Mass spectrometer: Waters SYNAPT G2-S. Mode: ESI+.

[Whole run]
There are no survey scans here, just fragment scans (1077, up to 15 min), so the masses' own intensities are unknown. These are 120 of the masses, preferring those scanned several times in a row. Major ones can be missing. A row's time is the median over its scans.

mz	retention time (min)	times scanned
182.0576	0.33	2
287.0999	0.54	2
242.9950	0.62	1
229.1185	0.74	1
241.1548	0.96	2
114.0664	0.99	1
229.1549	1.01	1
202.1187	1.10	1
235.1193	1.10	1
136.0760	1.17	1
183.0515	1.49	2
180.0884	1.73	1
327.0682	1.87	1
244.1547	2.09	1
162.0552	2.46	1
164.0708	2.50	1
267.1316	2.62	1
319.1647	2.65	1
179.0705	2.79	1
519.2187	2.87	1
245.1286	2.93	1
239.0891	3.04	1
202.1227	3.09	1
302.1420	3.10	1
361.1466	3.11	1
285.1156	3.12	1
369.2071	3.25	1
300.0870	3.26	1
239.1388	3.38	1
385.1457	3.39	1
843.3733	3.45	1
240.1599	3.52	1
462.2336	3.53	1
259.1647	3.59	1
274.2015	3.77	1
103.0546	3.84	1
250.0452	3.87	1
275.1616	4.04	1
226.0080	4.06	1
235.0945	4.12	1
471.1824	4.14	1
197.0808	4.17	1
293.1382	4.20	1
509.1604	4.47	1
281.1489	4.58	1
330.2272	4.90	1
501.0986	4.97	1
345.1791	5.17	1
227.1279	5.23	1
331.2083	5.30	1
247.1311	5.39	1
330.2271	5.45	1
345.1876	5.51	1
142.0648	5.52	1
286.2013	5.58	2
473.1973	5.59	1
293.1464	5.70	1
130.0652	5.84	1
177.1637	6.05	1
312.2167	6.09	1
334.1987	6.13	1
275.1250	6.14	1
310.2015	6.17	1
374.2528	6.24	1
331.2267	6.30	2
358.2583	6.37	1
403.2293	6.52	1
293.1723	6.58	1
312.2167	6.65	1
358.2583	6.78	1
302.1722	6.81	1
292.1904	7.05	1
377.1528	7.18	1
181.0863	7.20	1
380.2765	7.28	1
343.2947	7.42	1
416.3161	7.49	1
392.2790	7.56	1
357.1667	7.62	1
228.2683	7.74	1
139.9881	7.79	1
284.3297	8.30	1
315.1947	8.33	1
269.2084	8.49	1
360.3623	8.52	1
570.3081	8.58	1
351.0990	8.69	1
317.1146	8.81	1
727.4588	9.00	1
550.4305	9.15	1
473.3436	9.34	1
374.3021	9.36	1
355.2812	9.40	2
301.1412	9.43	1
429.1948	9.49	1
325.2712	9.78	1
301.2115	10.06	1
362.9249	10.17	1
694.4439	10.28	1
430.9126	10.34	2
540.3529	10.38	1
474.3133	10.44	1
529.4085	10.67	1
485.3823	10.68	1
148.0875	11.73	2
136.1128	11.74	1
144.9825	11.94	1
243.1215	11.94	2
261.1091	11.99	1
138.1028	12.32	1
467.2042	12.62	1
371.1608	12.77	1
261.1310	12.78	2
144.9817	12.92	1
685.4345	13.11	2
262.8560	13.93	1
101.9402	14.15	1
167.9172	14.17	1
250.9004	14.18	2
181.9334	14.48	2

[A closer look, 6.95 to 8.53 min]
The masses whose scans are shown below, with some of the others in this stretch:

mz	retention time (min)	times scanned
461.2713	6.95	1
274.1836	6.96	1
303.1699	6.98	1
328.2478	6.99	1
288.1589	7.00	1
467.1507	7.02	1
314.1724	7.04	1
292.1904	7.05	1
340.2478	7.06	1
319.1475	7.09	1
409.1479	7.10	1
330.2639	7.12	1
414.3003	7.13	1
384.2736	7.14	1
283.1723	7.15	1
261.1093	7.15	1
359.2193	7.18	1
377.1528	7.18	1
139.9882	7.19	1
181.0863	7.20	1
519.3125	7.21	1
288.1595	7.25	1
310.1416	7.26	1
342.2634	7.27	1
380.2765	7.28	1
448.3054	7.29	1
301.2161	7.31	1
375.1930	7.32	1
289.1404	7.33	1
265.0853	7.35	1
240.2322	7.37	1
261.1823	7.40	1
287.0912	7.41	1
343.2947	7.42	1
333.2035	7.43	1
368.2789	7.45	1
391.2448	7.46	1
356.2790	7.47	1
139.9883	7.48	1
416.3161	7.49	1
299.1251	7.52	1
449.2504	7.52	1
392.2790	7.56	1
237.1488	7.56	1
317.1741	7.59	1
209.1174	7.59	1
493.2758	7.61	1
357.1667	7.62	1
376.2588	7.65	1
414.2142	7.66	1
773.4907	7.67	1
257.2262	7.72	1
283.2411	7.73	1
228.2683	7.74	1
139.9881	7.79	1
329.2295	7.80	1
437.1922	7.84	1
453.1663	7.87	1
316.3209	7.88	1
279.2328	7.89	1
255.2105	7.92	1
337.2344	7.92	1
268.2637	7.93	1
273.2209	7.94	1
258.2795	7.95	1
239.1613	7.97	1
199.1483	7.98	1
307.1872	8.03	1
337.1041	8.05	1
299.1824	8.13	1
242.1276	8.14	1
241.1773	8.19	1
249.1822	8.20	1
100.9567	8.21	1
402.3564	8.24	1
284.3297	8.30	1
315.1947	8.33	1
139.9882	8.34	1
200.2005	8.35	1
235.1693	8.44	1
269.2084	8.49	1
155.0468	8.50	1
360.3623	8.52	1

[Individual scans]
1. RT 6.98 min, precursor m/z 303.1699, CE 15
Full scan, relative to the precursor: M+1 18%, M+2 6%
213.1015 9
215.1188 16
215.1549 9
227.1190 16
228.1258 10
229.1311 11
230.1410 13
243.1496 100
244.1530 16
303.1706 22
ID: [M+H]+ of C17H22N2O3; a weak lead is CCC1=C(C)C(=O)NC1=Cc1[nH]c(C)c(CCC(=O)O)c1C or something close to it. Confidence 0.51. Likely class: Tetrapyrroles and derivatives.
Ranked candidates for C17H22N2O3 [M+H]+:
CCC1=C(C)C(=O)NC1=Cc1[nH]c(C)c(CCC(=O)O)c1C: 0.19
CCC1=C(CC)C(=Cc2[nH]cc(CCC(=O)O)c2C)NC1=O: 0.04
CCC1=C(C)C(=O)NC1=Cc1cc(C)c(CCCC(=O)O)[nH]1: 0.03
none of these: 0.74
Peaks:
303.1706 = precursor
243.1496 = C15H19N2O+
227.1190 = C14H15N2O+
215.1549 = C14H19N2+
215.1188 = C13H15N2O+
213.1015 = C13H13N2O+

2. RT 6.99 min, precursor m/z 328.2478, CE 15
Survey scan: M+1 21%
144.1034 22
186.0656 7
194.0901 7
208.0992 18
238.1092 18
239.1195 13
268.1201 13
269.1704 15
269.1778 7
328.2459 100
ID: Ion formula probably C18H34NO4+.

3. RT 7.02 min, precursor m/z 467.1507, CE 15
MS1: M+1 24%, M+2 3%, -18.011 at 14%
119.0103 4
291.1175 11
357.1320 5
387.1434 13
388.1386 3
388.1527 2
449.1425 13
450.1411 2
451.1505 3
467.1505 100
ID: Ion formula probably C20H28NaO11+. A better scan would help confirm this. Confidence 0.79.
Peaks:
467.1505 = precursor
449.1425 = C20H26NaO10+
387.1434 = C19H24NaO7+
357.1320 = C18H22NaO6+
119.0103 = C5H4NaO2+

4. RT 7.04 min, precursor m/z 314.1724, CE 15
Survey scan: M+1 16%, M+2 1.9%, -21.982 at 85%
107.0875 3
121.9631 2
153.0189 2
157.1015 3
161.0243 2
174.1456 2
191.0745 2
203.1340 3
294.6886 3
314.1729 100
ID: Ion formula probably C17H25NNaO3+. This ion alone may not settle the call.

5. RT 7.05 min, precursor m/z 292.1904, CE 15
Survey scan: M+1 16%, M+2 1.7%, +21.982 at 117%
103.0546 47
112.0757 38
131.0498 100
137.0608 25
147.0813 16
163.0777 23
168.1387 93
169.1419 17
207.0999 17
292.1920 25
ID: Ion C17H26NO3+, likely [M+H]+ of C17H25NO3; structure open. Confidence 0.96.
Ranked candidates for C17H25NO3 [M+H]+:
COc1cc(CCCCC(=O)N2CCCCC2)ccc1O (in silico): 0.16
none of these: 0.84
Peaks:
292.1920 = precursor
168.1387 = C10H18NO+
147.0813 = C10H11O+
137.0608 = C8H9O2+
131.0498 = C9H7O+
112.0757 = C6H10NO+
103.0546 = C8H7+

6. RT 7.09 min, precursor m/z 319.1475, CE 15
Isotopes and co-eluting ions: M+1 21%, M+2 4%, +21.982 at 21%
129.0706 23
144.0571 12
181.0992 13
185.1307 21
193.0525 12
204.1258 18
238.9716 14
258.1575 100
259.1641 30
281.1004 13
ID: By mass alone: 129.0706 C10H9+.

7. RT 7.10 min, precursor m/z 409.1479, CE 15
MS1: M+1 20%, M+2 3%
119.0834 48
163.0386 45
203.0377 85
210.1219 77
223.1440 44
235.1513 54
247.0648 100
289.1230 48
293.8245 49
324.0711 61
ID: Ion formula probably C20H25O9+. This ion alone may not settle the call. Some main peaks are unassigned, so the spectrum may be mixed.

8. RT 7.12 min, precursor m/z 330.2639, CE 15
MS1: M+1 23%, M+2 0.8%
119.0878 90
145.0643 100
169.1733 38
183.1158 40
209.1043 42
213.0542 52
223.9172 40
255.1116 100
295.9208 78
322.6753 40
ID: Ion formula probably C18H36NO4+. A better scan would help confirm this. Some main peaks are unassigned, so the spectrum may be mixed.

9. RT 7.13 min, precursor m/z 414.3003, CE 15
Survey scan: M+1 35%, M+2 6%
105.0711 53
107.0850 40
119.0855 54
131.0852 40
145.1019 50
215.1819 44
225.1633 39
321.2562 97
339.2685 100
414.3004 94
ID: [M+H-2H2O]+ of C26H43NO5; a weak lead is glycodeoxycholic acid, CC(CCC(=O)NCC(=O)O)C1CCC2C3CCC4CC(O)CCC4(C)C3CC(O)C12C or something close to it. Confidence 0.66. Likely class: Steroids and steroid derivatives.
Peaks:
414.3004 = precursor
339.2685 = C24H35O+
321.2562 = C24H33+
225.1633 = C17H21+
145.1019 = C11H13+
131.0852 = C10H11+
119.0855 = C9H11+
107.0850 = C8H11+
105.0711 = C8H9+

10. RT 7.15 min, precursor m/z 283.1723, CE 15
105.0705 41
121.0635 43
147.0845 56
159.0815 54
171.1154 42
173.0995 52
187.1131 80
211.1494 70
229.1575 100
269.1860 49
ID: Candidate ion formulas, none certain: C16H27O2S+ 0.38. By mass alone: 105.0705 C8H9+. The spectrum may be mixed.

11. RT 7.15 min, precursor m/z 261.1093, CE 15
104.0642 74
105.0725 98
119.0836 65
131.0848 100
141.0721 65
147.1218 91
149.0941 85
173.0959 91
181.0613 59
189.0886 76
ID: Unassigned. The spectrum may be mixed.

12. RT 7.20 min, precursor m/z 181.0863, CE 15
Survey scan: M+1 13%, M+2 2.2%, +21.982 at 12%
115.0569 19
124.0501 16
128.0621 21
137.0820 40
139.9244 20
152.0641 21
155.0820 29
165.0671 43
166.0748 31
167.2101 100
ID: No annotation.

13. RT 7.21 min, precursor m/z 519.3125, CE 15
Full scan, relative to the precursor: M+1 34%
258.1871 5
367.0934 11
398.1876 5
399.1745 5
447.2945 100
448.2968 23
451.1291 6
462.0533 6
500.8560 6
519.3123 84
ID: Ion C24H48NaO10+, likely [M+Na]+ of C24H48O10; structure open. Confidence 0.79. Likely class: Carboxylic acids and derivatives. A better scan would help confirm this.
Ranked candidates for C24H48O10 [M+Na]+:
CC(O)COC(C)COC(C)COC(C)COC(C)COC(C)COC(C)COCCC(=O)O: 0.16
CC(O)COC(C)COC(C)COC(C)COC(C)COC(C)COC(C)COC(C)C(=O)O (in silico): 0.03
none of these: 0.81

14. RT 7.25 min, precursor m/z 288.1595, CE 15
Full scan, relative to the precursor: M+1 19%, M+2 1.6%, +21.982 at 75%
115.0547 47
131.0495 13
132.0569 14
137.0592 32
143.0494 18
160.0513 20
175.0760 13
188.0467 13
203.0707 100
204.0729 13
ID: The ion is C17H22NO3+. Confidence 1.00.
Peaks:
203.0707 = C12H11O3+
175.0760 = C11H11O2+
143.0494 = C10H7O+
137.0592 = C8H9O2+
131.0495 = C9H7O+
115.0547 = C9H7+

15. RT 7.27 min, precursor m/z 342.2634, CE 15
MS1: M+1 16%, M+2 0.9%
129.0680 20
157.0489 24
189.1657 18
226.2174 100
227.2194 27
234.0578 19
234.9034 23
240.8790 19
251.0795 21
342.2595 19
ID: Ion formula probably C19H36NO4+. A better scan would help confirm this. Some main peaks are unassigned, so the spectrum may be mixed.

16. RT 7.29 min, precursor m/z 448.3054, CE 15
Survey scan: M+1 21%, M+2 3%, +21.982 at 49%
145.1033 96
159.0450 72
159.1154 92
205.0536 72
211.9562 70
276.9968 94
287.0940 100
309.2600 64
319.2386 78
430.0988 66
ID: The ion is C26H42NO5+. A better scan would help confirm this. Some main peaks are unassigned, so the spectrum may be mixed.

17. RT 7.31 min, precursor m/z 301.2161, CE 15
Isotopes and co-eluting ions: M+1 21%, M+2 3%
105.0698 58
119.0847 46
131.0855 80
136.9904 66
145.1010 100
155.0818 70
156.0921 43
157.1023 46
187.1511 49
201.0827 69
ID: Ion formula probably C20H29O2+. Some main peaks are unassigned, so the spectrum may be mixed.

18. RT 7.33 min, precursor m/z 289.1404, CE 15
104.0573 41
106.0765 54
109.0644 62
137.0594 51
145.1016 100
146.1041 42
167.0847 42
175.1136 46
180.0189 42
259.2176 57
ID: Ion formula probably C15H22NaO4+. The spectrum may be mixed.

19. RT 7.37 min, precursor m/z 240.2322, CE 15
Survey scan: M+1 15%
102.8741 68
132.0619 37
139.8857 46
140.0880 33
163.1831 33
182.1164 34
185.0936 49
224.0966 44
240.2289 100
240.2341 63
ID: The ion is C15H30NO+. A better scan would help confirm this. Some main peaks are unassigned, so the spectrum may be mixed.

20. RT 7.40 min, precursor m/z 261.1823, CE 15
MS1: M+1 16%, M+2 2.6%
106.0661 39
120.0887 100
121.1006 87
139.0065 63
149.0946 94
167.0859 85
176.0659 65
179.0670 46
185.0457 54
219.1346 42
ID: Ion formula probably C17H25O2+. May be an in-source fragment. Some main peaks are unassigned, so the spectrum may be mixed.

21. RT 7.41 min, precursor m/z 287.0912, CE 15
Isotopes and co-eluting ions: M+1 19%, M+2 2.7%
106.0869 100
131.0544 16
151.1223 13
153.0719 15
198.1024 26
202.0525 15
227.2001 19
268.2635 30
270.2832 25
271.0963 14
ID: The ion is C16H15O5+. A better scan would help confirm this. Some main peaks are unassigned, so the spectrum may be mixed.

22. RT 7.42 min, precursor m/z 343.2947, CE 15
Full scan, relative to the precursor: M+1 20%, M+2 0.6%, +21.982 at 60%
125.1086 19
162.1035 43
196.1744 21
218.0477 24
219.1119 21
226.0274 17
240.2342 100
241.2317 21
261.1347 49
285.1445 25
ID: Ion formula probably C19H39N2O3+. Some main peaks are unassigned, so the spectrum may be mixed.

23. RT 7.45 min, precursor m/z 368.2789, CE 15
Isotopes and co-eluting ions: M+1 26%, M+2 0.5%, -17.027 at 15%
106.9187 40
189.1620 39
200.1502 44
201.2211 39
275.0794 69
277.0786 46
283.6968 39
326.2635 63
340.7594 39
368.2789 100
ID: Ion formula probably C21H38NO4+. A better scan would help confirm this. Some main peaks are unassigned, so the spectrum may be mixed.

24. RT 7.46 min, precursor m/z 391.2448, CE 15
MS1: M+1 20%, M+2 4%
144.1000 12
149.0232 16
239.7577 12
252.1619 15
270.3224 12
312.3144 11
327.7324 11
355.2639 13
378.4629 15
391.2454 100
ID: Ion formula probably C21H36NaO5+. This spectrum alone may not be enough to confirm it.

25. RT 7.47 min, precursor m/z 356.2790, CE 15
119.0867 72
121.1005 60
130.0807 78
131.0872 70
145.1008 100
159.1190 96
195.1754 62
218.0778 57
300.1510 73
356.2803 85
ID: By mass alone: 119.0867 C9H11+.

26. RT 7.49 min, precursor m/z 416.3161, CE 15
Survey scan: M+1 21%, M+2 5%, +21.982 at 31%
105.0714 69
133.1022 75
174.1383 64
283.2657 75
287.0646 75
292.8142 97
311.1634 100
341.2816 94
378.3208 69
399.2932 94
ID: The ion is C26H42NO3+. A better scan would help confirm this. Some main peaks are unassigned, so the spectrum may be mixed.

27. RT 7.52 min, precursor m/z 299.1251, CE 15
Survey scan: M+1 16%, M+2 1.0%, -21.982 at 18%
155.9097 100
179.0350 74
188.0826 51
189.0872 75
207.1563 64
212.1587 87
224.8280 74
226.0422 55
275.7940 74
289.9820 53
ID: Ion formula probably C16H20NaO4+. This ion alone may not settle the call. Some main peaks are unassigned, so the spectrum may be mixed.

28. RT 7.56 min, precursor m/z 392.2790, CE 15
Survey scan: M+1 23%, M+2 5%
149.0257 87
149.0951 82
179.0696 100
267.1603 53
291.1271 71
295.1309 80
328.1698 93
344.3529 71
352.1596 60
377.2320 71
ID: Ion formula probably C23H38NO4+. Some main peaks are unassigned, so the spectrum may be mixed.

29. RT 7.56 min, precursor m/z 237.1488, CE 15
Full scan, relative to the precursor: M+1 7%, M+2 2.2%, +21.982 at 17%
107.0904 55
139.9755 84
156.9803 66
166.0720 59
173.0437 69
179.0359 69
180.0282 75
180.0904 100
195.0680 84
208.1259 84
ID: Ion formula probably C14H21O3+. A better scan would help confirm this. Some main peaks are unassigned, so the spectrum may be mixed.

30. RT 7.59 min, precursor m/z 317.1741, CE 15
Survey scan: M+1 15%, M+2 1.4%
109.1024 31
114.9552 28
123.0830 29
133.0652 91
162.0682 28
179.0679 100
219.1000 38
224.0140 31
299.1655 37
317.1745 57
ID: Ion formula probably C19H25O4+. Some main peaks are unassigned, so the spectrum may be mixed.

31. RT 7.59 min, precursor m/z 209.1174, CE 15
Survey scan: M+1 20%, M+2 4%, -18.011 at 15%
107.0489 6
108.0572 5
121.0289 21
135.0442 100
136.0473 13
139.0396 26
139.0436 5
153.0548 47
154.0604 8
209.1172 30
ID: The ion is C12H17O3+. Confidence 1.00.
Peaks:
209.1172 = precursor
153.0548 = C8H9O3+
139.0396 = C7H7O3+
135.0442 = C8H7O2+
121.0289 = C7H5O2+
107.0489 = C7H7O+

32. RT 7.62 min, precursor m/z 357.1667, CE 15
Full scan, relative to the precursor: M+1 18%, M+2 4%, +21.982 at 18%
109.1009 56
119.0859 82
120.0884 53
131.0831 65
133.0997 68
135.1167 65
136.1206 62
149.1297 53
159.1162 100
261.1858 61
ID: By mass alone: 119.0859 C9H11+.

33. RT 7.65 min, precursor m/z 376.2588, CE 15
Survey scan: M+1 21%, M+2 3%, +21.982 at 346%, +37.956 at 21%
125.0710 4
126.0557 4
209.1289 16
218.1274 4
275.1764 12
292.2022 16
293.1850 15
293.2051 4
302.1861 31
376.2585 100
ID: [M+H]+ of C21H33N3O3; best candidate, uncertain: CC(C)(C)C(=O)Nc1cc(NC(=O)C(C)(C)C)cc(NC(=O)C(C)(C)C)c1. Confidence 0.69. Likely class: Benzene and substituted derivatives.
Ranked candidates for C21H33N3O3 [M+H]+:
CC(C)(C)C(=O)Nc1cc(NC(=O)C(C)(C)C)cc(NC(=O)C(C)(C)C)c1: 0.69
none of these: 0.31
Peaks:
376.2585 = precursor
302.1861 = C17H24N3O2+
293.1850 = C16H25N2O3+
292.2022 = C16H26N3O2+
275.1764 = C16H23N2O2+
218.1274 = C12H16N3O+
209.1289 = C11H17N2O2+
126.0557 = C6H8NO2+
125.0710 = C6H9N2O+

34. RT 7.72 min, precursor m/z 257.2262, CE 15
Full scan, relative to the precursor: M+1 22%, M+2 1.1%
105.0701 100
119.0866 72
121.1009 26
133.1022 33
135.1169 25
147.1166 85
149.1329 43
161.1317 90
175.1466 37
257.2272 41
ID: The ion is C19H29+. Confidence 1.00.
Ranked candidates for C19H32O2 [M+H-2H2O]+:
Androstane-3,17-diol, CC12CCC3C(CCC4CC(O)CCC43C)C1CCC2O: 0.16
CC12CCCC1C1CCC3CC(O)CCC3(C)C1C(O)C2: 0.06
none of these: 0.78
Peaks:
257.2272 = precursor
161.1317 = C12H17+
149.1329 = C11H17+
147.1166 = C11H15+
135.1169 = C10H15+
133.1022 = C10H13+
121.1009 = C9H13+
119.0866 = C9H11+
105.0701 = C8H9+

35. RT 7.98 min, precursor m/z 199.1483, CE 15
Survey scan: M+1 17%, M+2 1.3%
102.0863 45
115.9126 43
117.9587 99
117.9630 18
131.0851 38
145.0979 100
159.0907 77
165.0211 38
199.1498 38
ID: The ion is C15H19+. May be an in-source fragment. Some main peaks are unassigned, so the spectrum may be mixed.

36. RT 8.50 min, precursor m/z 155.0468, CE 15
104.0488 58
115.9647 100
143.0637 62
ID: Ion formula probably C4H12O4P+. Some main peaks are unassigned, so the spectrum may be mixed. The spectrum may be mixed.

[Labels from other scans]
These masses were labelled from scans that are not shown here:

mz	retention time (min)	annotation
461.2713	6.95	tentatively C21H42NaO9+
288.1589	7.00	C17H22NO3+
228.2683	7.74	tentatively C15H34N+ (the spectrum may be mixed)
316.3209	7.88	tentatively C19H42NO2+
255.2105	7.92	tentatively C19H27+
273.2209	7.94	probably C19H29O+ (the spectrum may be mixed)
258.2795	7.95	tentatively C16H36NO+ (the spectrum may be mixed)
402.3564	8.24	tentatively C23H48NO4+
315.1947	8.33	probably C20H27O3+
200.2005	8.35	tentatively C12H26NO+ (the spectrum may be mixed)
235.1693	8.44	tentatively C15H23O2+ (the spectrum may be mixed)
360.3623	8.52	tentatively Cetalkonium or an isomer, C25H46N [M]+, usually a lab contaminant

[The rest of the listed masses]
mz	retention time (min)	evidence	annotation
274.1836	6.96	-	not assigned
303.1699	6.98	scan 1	tentatively CCC1=C(C)C(=O)NC1=Cc1[nH]c(C)c(CCC(=O)O)c1C or an isomer, C17H22N2O3 [M+H]+
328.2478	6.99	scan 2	tentatively C18H34NO4+
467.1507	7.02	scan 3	tentatively C20H28NaO11+
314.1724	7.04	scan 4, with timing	probably [M+Na]+ of the molecule that gives 292.1904 (C17H25NO3)
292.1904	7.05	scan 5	probably C17H25NO3 [M+H]+
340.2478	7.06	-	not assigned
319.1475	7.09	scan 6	not assigned
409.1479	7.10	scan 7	tentatively C20H25O9+ (the spectrum may be mixed)
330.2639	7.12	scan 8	tentatively C18H36NO4+ (the spectrum may be mixed)
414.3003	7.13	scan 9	tentatively glycodeoxycholic acid or an isomer, C26H43NO5 [M+H-2H2O]+
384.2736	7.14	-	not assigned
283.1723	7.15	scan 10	not assigned
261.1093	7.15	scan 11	not assigned
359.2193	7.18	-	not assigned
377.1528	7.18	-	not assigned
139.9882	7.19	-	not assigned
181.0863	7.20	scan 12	not assigned
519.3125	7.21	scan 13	probably C24H48O10 [M+Na]+
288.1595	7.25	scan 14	C17H22NO3+
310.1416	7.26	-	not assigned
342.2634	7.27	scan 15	tentatively C19H36NO4+ (the spectrum may be mixed)
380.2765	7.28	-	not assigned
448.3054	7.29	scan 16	probably C26H42NO5+ (the spectrum may be mixed)
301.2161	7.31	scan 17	tentatively C20H29O2+ (the spectrum may be mixed)
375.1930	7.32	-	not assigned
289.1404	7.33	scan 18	tentatively C15H22NaO4+ (the spectrum may be mixed)
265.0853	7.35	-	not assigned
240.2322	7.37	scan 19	probably C15H30NO+ (the spectrum may be mixed)
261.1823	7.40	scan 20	tentatively C17H25O2+ (the spectrum may be mixed)
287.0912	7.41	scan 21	probably C16H15O5+ (the spectrum may be mixed)
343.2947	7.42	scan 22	tentatively C19H39N2O3+ (the spectrum may be mixed)
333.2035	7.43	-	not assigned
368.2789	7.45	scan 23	tentatively C21H38NO4+ (the spectrum may be mixed)
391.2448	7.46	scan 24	tentatively C21H36NaO5+
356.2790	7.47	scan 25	not assigned
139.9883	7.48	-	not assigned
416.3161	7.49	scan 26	probably C26H42NO3+ (the spectrum may be mixed)
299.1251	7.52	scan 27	tentatively C16H20NaO4+ (the spectrum may be mixed)
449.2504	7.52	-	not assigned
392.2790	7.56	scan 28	tentatively C23H38NO4+ (the spectrum may be mixed)
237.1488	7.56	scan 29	tentatively C14H21O3+ (the spectrum may be mixed)
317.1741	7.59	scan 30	tentatively C19H25O4+ (the spectrum may be mixed)
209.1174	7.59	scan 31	C12H17O3+
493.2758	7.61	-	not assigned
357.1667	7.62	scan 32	not assigned
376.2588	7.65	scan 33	tentatively CC(C)(C)C(=O)Nc1cc(NC(=O)C(C)(C)C)cc(NC(=O)C(C)(C)C)c1, C21H33N3O3 [M+H]+, usually a lab contaminant
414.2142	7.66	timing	probably [M+K]+ of the molecule that gives 376.2588 (C21H33N3O3), usually a lab contaminant
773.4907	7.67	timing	probably [2M+Na]+ of the molecule that gives 376.2588 (C21H33N3O3), usually a lab contaminant
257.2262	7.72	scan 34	C19H29+
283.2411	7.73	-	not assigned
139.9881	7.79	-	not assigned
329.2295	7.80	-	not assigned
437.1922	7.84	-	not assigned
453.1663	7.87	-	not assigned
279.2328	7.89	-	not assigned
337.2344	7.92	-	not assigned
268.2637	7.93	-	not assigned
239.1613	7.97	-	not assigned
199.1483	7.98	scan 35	probably C15H19+ (the spectrum may be mixed)
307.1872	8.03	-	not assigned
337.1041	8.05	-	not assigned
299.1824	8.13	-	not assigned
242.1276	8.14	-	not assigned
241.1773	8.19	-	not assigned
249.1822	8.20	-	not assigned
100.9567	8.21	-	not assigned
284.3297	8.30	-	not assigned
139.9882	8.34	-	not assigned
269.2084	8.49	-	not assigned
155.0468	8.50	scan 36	tentatively C4H12O4P+ (the spectrum may be mixed)

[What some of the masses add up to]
- At 7.05 min, 2 masses probably come from one molecule, C17H25NO3: 292.1904 [M+H]+ and 314.1724 [M+Na]+.
- At 7.65 min, 3 masses probably come from one molecule, tentatively CC(C)(C)C(=O)Nc1cc(NC(=O)C(C)(C)C)cc(NC(=O)C(C)(C)C)c1 (C21H33N3O3), usually a lab contaminant: 376.2588 [M+H]+, 414.2142 [M+K]+ and 773.4907 [2M+Na]+.